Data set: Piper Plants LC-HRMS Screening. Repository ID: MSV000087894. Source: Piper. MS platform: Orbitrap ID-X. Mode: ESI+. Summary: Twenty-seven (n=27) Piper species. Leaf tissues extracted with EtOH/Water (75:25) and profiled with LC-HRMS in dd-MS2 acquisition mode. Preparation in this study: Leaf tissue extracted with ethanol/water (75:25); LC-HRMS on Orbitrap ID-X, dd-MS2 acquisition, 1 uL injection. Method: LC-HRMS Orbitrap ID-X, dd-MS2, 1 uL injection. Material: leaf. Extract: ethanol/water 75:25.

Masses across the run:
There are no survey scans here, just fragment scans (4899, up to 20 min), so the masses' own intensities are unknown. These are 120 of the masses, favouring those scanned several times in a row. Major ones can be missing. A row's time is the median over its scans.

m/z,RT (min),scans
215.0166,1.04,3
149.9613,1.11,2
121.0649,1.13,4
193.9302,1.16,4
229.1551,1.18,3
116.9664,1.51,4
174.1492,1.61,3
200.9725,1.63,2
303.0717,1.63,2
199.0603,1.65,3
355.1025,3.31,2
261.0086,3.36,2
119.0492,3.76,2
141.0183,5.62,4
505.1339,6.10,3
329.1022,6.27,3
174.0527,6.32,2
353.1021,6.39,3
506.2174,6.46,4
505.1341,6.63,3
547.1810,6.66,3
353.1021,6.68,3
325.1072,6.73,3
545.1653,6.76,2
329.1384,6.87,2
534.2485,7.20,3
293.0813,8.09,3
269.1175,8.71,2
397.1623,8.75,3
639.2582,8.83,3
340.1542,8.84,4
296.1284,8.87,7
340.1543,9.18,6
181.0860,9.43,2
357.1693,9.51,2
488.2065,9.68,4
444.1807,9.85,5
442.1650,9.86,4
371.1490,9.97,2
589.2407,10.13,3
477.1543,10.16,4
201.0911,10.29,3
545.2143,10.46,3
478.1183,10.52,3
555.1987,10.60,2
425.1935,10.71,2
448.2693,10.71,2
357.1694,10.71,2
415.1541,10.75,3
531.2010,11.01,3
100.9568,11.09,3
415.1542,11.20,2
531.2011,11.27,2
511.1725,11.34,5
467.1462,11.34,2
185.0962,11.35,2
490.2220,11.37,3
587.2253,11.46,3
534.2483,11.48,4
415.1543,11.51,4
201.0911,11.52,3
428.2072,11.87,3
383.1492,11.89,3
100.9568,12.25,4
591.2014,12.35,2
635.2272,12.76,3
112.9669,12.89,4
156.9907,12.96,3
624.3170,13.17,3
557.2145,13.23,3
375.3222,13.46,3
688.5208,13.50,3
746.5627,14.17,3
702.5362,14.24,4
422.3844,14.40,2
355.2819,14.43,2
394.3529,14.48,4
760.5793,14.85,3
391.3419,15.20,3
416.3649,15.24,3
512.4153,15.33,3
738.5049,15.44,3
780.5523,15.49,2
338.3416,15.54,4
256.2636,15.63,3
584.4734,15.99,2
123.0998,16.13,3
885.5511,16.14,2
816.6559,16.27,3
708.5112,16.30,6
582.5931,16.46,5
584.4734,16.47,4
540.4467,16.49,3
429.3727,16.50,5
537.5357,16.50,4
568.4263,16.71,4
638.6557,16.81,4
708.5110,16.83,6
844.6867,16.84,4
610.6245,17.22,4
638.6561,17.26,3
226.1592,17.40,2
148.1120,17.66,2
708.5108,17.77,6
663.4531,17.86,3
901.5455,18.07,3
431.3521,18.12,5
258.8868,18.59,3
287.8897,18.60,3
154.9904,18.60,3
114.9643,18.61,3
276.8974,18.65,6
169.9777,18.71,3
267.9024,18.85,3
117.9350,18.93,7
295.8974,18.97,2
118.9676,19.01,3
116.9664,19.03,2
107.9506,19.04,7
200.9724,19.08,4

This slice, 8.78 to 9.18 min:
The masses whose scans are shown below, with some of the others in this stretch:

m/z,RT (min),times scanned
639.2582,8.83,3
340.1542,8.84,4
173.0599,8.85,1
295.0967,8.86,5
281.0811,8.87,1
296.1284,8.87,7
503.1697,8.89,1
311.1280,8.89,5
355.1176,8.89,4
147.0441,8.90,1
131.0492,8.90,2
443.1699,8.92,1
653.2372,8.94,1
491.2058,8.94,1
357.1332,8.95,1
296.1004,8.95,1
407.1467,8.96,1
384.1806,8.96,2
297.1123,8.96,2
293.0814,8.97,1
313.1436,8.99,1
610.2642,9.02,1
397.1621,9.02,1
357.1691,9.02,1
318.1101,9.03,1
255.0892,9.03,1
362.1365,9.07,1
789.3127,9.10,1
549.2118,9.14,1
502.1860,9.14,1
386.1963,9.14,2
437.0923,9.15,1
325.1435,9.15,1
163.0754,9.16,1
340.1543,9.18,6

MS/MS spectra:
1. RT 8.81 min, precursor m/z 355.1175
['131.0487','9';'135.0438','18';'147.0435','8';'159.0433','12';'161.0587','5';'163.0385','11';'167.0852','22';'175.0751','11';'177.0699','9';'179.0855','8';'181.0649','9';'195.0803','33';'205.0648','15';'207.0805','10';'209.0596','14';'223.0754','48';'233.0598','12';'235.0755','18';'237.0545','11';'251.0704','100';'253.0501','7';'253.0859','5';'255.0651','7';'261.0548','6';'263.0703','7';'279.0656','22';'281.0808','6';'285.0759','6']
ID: C20H19O6+; most likely C20H18O6 as [M+H]+. No structure assigned.
Assigned peaks: 131.0487: C9H7O+; 135.0438: C8H7O2+; 147.0435: C9H7O2+; 159.0433: C10H7O2+; 161.0587: C10H9O2+; 163.0385: C9H7O3+; 167.0852: C13H11+; 175.0751: C11H11O2+; 177.0699: C14H9+; 179.0855: C14H11+; 181.0649: C13H9O+; 195.0803: C14H11O+; 205.0648: C15H9O+; 207.0805: C15H11O+; 209.0596: C14H9O2+; 223.0754: C15H11O2+; 233.0598: C16H9O2+; 235.0755: C16H11O2+; 237.0545: C15H9O3+; 251.0704: C16H11O3+; 253.0501: C15H9O4+; 253.0859: C16H13O3+; 255.0651: C15H11O4+; 261.0548: C17H9O3+; 263.0703: C17H11O3+; 279.0656: C17H11O4+; 281.0808: C17H13O4+; 285.0759: C16H13O5+

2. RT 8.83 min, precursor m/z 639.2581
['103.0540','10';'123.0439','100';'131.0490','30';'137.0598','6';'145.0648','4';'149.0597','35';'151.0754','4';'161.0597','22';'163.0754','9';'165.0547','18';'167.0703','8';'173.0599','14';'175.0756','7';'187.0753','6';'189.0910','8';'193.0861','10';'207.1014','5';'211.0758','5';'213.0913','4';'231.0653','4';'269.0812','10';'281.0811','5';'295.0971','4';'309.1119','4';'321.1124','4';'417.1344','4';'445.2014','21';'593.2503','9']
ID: Tentative composition C38H39O9+.
Assigned peaks: 103.0540: C8H7+; 123.0439: C7H7O2+; 131.0490: C9H7O+; 137.0598: C8H9O2+; 145.0648: C10H9O+; 149.0597: C9H9O2+; 161.0597: C10H9O2+; 163.0754: C10H11O2+; 165.0547: C9H9O3+; 167.0703: C9H11O3+; 173.0599: C11H9O2+; 175.0756: C11H11O2+; 187.0753: C12H11O2+; 189.0910: C12H13O2+; 193.0861: C11H13O3+; 207.1014: C12H15O3+; 211.0758: C14H11O2+; 213.0913: C14H13O2+; 269.0812: C16H13O4+; 281.0811: C17H13O4+; 295.0971: C18H15O4+; 309.1119: C19H17O4+; 445.2014: C28H29O5+

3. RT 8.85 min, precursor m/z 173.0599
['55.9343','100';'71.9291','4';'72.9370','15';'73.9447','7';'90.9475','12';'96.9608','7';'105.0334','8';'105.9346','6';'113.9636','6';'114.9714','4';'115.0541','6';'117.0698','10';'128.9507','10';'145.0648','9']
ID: Tentative composition C11H9O2+. Another ion of the same compound would help confirm this. Some main peaks are unassigned, so the spectrum may be mixed.

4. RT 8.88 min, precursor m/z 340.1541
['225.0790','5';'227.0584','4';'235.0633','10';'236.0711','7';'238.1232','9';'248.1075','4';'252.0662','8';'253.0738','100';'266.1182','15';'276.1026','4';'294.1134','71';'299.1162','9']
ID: C20H22NO4+; most likely C20H21NO4 as [M+H]+. No structure assigned.
Assigned peaks: 235.0633: C15H9NO2+•; 236.0711: C15H10NO2+; 238.1232: C16H16NO+; 248.1075: C17H14NO+; 253.0738: C15H11NO3+•; 266.1182: C17H16NO2+

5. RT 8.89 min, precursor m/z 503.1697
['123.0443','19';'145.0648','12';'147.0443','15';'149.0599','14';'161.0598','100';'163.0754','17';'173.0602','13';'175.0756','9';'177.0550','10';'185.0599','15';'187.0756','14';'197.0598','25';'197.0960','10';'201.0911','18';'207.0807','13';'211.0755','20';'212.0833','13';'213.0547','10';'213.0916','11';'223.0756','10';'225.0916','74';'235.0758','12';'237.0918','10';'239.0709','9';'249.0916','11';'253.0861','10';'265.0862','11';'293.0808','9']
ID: Tentative composition C29H27O8+. This scan alone may not settle the call.
Assigned peaks: 123.0443: C7H7O2+; 145.0648: C10H9O+; 147.0443: C9H7O2+; 149.0599: C9H9O2+; 161.0598: C10H9O2+; 163.0754: C10H11O2+; 173.0602: C11H9O2+; 175.0756: C11H11O2+; 177.0550: C10H9O3+; 185.0599: C12H9O2+; 187.0756: C12H11O2+; 197.0598: C13H9O2+; 197.0960: C14H13O+; 201.0911: C13H13O2+; 207.0807: C15H11O+; 211.0755: C14H11O2+; 212.0833: C14H12O2+•; 213.0547: C13H9O3+; 213.0916: C14H13O2+; 223.0756: C15H11O2+; 225.0916: C15H13O2+; 235.0758: C16H11O2+; 239.0709: C15H11O3+; 249.0916: C17H13O2+; 253.0861: C16H13O3+; 265.0862: C17H13O3+; 293.0808: C18H13O4+

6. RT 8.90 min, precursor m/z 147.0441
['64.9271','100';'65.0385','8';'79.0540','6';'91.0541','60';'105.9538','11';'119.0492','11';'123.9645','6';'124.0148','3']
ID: The ion is C9H7O2+. Some main peaks are unassigned, so the spectrum may be mixed.

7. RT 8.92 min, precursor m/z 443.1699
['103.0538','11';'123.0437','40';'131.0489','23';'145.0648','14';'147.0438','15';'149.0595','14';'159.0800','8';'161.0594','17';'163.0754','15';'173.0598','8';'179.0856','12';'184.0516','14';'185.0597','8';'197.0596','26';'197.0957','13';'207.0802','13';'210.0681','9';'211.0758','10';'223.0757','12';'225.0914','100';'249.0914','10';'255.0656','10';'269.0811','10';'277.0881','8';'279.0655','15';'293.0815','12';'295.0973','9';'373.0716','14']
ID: Ranked ion formulas (unconfirmed): C24H27O8+ 0.88. Top candidate: [M+H]+ of C24H26O8. Under C24H27O8+: assigned product ions: 293.0815 C18H13O4+, 279.0655 C17H11O4+, 269.0811 C16H13O4+, 255.0656 C15H11O4+, 249.0914 C17H13O2+, 225.0914 C15H13O2+, 223.0757 C15H11O2+, 211.0758 C14H11O2+, 207.0802 C15H11O+, 197.0957 C14H13O+, 197.0596 C13H9O2+, 185.0597 C12H9O2+, 179.0856 C14H11+, 173.0598 C11H9O2+, 163.0754 C10H11O2+, 161.0594 C10H9O2+, 159.0800 C11H11O+, 149.0595 C9H9O2+, 147.0438 C9H7O2+, 145.0648 C10H9O+, 131.0489 C9H7O+, 123.0437 C7H7O2+, 103.0538 C8H7+. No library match.

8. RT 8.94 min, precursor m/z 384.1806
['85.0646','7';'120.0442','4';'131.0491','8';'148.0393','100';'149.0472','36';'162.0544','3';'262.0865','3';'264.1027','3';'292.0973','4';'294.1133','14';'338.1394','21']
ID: C22H26NO5+; most likely C22H25NO5 as [M+H]+. No structure assigned.
Assigned peaks: 85.0646: C5H9O+; 131.0491: C9H7O+; 148.0393: C8H6NO2+; 149.0472: C8H7NO2+•; 338.1394: C20H20NO4+

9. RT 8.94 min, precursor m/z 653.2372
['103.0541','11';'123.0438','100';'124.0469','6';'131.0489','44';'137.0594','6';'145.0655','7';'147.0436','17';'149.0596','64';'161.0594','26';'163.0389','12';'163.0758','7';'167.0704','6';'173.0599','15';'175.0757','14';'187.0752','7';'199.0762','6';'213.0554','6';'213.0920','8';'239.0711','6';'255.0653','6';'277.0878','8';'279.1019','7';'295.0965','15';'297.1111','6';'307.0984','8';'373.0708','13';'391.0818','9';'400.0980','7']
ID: Fragments with one fitting formula: 167.0704 C9H11O3+, 123.0438 C7H7O2+, 103.0541 C8H7+. No confident formula. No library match.

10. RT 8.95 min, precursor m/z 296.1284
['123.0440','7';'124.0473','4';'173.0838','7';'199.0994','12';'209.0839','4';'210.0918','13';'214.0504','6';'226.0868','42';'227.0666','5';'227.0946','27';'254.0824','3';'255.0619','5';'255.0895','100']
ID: C18H18NO3+; most likely C18H17NO3 as [M+H]+. No structure assigned.
Assigned peaks: 123.0440: C7H7O2+; 199.0994: C13H13NO+•; 210.0918: C14H12NO+; 214.0504: C12H8NO3+; 226.0868: C14H12NO2+; 227.0946: C14H13NO2+•; 255.0895: C15H13NO3+•

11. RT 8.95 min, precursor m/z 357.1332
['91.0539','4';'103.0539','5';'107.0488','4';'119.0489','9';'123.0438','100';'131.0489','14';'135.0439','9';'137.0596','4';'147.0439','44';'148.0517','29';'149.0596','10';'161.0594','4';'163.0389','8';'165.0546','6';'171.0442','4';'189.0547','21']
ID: The ion is C20H21O6+.
Assigned peaks: 103.0539: C8H7+; 119.0489: C8H7O+; 123.0438: C7H7O2+; 131.0489: C9H7O+; 135.0439: C8H7O2+; 137.0596: C8H9O2+; 147.0439: C9H7O2+; 148.0517: C9H8O2+•; 149.0596: C9H9O2+; 163.0389: C9H7O3+; 165.0546: C9H9O3+; 189.0547: C11H9O3+

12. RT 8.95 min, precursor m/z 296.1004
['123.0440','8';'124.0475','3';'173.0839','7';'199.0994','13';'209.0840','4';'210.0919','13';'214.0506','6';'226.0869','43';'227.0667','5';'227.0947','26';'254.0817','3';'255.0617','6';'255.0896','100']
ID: The ion is C18H15O4+. The selected precursor is its M+1 isotope peak.

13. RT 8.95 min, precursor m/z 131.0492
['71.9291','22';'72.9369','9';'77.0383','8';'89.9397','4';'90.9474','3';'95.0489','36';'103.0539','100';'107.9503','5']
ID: The ion is C9H7O+.
Assigned peaks: 77.0383: C6H5+; 103.0539: C8H7+

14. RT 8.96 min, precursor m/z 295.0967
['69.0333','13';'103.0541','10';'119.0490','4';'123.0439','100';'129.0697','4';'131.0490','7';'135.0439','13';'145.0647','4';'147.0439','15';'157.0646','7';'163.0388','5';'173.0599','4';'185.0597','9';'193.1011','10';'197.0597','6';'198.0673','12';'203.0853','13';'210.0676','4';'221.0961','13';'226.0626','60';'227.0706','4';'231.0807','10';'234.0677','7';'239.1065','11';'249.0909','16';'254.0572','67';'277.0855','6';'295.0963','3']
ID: The ion is C18H15O4+.
Assigned peaks: 69.0333: C4H5O+; 103.0541: C8H7+; 119.0490: C8H7O+; 123.0439: C7H7O2+; 131.0490: C9H7O+; 135.0439: C8H7O2+; 145.0647: C10H9O+; 147.0439: C9H7O2+; 157.0646: C11H9O+; 163.0388: C9H7O3+; 185.0597: C12H9O2+; 193.1011: C15H13+; 197.0597: C13H9O2+; 198.0673: C13H10O2+•; 203.0853: C16H11+; 221.0961: C16H13O+; 226.0626: C14H10O3+•; 231.0807: C17H11O+; 239.1065: C16H15O2+; 249.0909: C17H13O2+; 254.0572: C15H10O4+•; 277.0855: C18H13O3+; 295.0963: precursor

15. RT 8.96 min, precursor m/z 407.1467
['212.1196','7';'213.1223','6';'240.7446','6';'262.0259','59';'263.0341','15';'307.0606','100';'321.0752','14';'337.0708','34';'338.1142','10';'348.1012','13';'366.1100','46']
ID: Tentative composition C22H24NaO6+. Another ion of the same compound would help confirm this.

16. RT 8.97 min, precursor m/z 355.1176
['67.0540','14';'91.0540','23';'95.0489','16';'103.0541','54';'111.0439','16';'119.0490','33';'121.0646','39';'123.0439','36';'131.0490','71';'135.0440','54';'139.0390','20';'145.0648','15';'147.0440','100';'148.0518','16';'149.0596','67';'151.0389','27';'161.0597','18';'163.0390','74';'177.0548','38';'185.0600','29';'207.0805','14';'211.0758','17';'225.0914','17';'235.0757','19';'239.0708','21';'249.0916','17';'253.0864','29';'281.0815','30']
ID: C20H19O6+; most likely C20H18O6 as [M+H]+. No structure assigned.
Assigned peaks: 67.0540: C5H7+; 91.0540: C7H7+; 95.0489: C6H7O+; 103.0541: C8H7+; 111.0439: C6H7O2+; 119.0490: C8H7O+; 121.0646: C8H9O+; 123.0439: C7H7O2+; 131.0490: C9H7O+; 135.0440: C8H7O2+; 139.0390: C7H7O3+; 145.0648: C10H9O+; 147.0440: C9H7O2+; 148.0518: C9H8O2+•; 149.0596: C9H9O2+; 151.0389: C8H7O3+; 161.0597: C10H9O2+; 163.0390: C9H7O3+; 177.0548: C10H9O3+; 185.0600: C12H9O2+; 207.0805: C15H11O+; 211.0758: C14H11O2+; 225.0914: C15H13O2+; 235.0757: C16H11O2+; 239.0708: C15H11O3+; 249.0916: C17H13O2+; 253.0864: C16H13O3+; 281.0815: C17H13O4+

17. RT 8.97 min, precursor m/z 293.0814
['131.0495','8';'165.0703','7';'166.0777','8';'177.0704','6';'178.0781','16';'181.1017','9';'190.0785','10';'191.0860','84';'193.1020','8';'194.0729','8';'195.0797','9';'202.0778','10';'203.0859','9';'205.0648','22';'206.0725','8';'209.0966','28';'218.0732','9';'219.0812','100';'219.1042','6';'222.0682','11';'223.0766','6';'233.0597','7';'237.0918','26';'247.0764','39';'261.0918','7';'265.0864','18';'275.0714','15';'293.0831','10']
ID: C18H13O4+; most likely C18H12O4 as [M+H]+. No structure assigned.

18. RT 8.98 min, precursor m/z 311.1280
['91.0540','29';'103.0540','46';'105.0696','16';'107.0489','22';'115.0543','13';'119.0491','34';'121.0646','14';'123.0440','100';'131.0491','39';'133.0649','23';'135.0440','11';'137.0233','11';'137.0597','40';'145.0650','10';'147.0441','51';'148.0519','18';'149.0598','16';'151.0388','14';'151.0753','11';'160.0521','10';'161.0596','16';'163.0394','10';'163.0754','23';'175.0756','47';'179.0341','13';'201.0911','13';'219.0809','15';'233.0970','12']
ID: The ion is C19H19O4+.
Assigned peaks: 91.0540: C7H7+; 103.0540: C8H7+; 105.0696: C8H9+; 107.0489: C7H7O+; 115.0543: C9H7+; 119.0491: C8H7O+; 121.0646: C8H9O+; 123.0440: C7H7O2+; 131.0491: C9H7O+; 133.0649: C9H9O+; 135.0440: C8H7O2+; 137.0233: C7H5O3+; 137.0597: C8H9O2+; 145.0650: C10H9O+; 147.0441: C9H7O2+; 148.0519: C9H8O2+•; 149.0598: C9H9O2+; 151.0388: C8H7O3+; 151.0753: C9H11O2+; 160.0521: C10H8O2+•; 161.0596: C10H9O2+; 163.0394: C9H7O3+; 163.0754: C10H11O2+; 175.0756: C11H11O2+; 179.0341: C9H7O4+; 201.0911: C13H13O2+; 219.0809: C16H11O+

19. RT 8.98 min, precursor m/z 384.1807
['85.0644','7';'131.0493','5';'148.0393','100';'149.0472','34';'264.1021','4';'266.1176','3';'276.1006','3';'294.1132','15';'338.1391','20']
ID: C22H26NO5+; most likely C22H25NO5 as [M+H]+. No structure assigned.
Assigned peaks: 85.0644: C5H9O+; 131.0493: C9H7O+; 148.0393: C8H6NO2+; 149.0472: C8H7NO2+•; 294.1132: C18H16NO3+; 338.1391: C20H20NO4+

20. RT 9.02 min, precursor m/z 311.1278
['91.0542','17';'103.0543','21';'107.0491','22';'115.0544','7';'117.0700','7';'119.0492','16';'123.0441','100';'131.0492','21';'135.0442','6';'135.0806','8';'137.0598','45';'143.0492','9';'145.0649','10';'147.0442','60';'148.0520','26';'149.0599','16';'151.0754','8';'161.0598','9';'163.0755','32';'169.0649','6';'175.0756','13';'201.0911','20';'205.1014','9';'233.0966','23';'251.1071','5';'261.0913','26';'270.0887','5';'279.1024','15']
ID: The ion is C19H19O4+.
Assigned peaks: 91.0542: C7H7+; 103.0543: C8H7+; 107.0491: C7H7O+; 115.0544: C9H7+; 117.0700: C9H9+; 119.0492: C8H7O+; 123.0441: C7H7O2+; 131.0492: C9H7O+; 135.0442: C8H7O2+; 135.0806: C9H11O+; 137.0598: C8H9O2+; 143.0492: C10H7O+; 145.0649: C10H9O+; 147.0442: C9H7O2+; 148.0520: C9H8O2+•; 149.0599: C9H9O2+; 151.0754: C9H11O2+; 161.0598: C10H9O2+; 163.0755: C10H11O2+; 169.0649: C12H9O+; 175.0756: C11H11O2+; 201.0911: C13H13O2+; 205.1014: C16H13+; 233.0966: C17H13O+; 251.1071: C17H15O2+; 261.0913: C18H13O2+

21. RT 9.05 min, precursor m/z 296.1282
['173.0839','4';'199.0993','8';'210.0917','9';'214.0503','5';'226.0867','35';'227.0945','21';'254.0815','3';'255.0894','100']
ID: C18H18NO3+; most likely C18H17NO3 as [M+H]+. No structure assigned.
Assigned peaks: 210.0917: C14H12NO+; 214.0503: C12H8NO3+; 226.0867: C14H12NO2+; 227.0945: C14H13NO2+•; 255.0894: C15H13NO3+•

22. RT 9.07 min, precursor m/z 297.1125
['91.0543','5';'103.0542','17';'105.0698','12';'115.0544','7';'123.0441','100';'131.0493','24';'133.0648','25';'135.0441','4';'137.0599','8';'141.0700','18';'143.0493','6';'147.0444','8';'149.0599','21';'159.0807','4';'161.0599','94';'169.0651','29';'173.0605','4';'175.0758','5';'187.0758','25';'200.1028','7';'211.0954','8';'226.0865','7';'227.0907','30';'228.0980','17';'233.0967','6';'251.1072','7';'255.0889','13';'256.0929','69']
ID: C18H17O4+; most likely C18H16O4 as [M+H]+. No structure assigned.
Assigned peaks: 91.0543: C7H7+; 103.0542: C8H7+; 105.0698: C8H9+; 115.0544: C9H7+; 123.0441: C7H7O2+; 131.0493: C9H7O+; 133.0648: C9H9O+; 135.0441: C8H7O2+; 137.0599: C8H9O2+; 141.0700: C11H9+; 143.0493: C10H7O+; 147.0444: C9H7O2+; 149.0599: C9H9O2+; 159.0807: C11H11O+; 161.0599: C10H9O2+; 169.0651: C12H9O+; 175.0758: C11H11O2+; 187.0758: C12H11O2+; 233.0967: C17H13O+; 251.1072: C17H15O2+

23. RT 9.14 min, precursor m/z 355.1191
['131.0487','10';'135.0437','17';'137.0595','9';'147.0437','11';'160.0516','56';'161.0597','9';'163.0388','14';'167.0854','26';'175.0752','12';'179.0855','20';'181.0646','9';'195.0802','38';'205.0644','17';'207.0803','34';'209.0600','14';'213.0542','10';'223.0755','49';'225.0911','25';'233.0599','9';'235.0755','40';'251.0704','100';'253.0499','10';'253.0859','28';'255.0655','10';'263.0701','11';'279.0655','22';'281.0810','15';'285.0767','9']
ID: The ion is C20H19O6+.
Assigned peaks: 131.0487: C9H7O+; 135.0437: C8H7O2+; 137.0595: C8H9O2+; 147.0437: C9H7O2+; 160.0516: C10H8O2+•; 161.0597: C10H9O2+; 163.0388: C9H7O3+; 167.0854: C13H11+; 175.0752: C11H11O2+; 179.0855: C14H11+; 181.0646: C13H9O+; 195.0802: C14H11O+; 205.0644: C15H9O+; 207.0803: C15H11O+; 209.0600: C14H9O2+; 213.0542: C13H9O3+; 223.0755: C15H11O2+; 225.0911: C15H13O2+; 233.0599: C16H9O2+; 235.0755: C16H11O2+; 251.0704: C16H11O3+; 253.0499: C15H9O4+; 253.0859: C16H13O3+; 255.0655: C15H11O4+; 263.0701: C17H11O3+; 279.0655: C17H11O4+; 281.0810: C17H13O4+

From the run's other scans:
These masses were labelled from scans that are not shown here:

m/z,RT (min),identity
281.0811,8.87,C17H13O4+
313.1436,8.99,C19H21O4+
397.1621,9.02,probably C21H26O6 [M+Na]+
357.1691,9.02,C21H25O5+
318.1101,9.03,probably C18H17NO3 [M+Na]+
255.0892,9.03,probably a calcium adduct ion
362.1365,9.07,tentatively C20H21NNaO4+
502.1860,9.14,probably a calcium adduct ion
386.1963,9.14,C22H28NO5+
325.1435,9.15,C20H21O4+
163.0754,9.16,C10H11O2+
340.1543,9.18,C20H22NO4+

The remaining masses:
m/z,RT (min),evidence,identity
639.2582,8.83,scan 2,tentatively C38H39O9+
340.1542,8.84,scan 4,probably C20H21NO4 [M+H]+
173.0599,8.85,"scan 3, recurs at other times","tentatively C11H9O2+ (the spectrum may be mixed) (perhaps background, or a peak's tail)"
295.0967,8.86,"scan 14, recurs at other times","C18H15O4+ (perhaps background, or a peak's tail)"
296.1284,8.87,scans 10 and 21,probably C18H17NO3 [M+H]+
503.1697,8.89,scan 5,tentatively C29H27O8+
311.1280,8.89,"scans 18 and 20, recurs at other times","C19H19O4+ (perhaps background, or a peak's tail)"
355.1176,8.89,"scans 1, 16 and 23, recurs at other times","probably C20H18O6 [M+H]+ (perhaps background, or a peak's tail)"
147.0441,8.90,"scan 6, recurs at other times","probably C9H7O2+ (the spectrum may be mixed) (perhaps background, or a peak's tail)"
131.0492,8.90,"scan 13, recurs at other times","C9H7O+ (perhaps background, or a peak's tail)"
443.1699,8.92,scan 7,unassigned
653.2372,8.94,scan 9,unassigned
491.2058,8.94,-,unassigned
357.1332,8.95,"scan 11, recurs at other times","C20H21O6+ (perhaps background, or a peak's tail)"
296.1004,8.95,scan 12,perhaps an isotope peak of C18H15O4+
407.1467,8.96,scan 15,tentatively C22H24NaO6+
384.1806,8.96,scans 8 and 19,probably C22H25NO5 [M+H]+
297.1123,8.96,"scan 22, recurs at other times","probably C18H16O4 [M+H]+ (perhaps background, or a peak's tail)"
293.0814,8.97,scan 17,probably C18H12O4 [M+H]+
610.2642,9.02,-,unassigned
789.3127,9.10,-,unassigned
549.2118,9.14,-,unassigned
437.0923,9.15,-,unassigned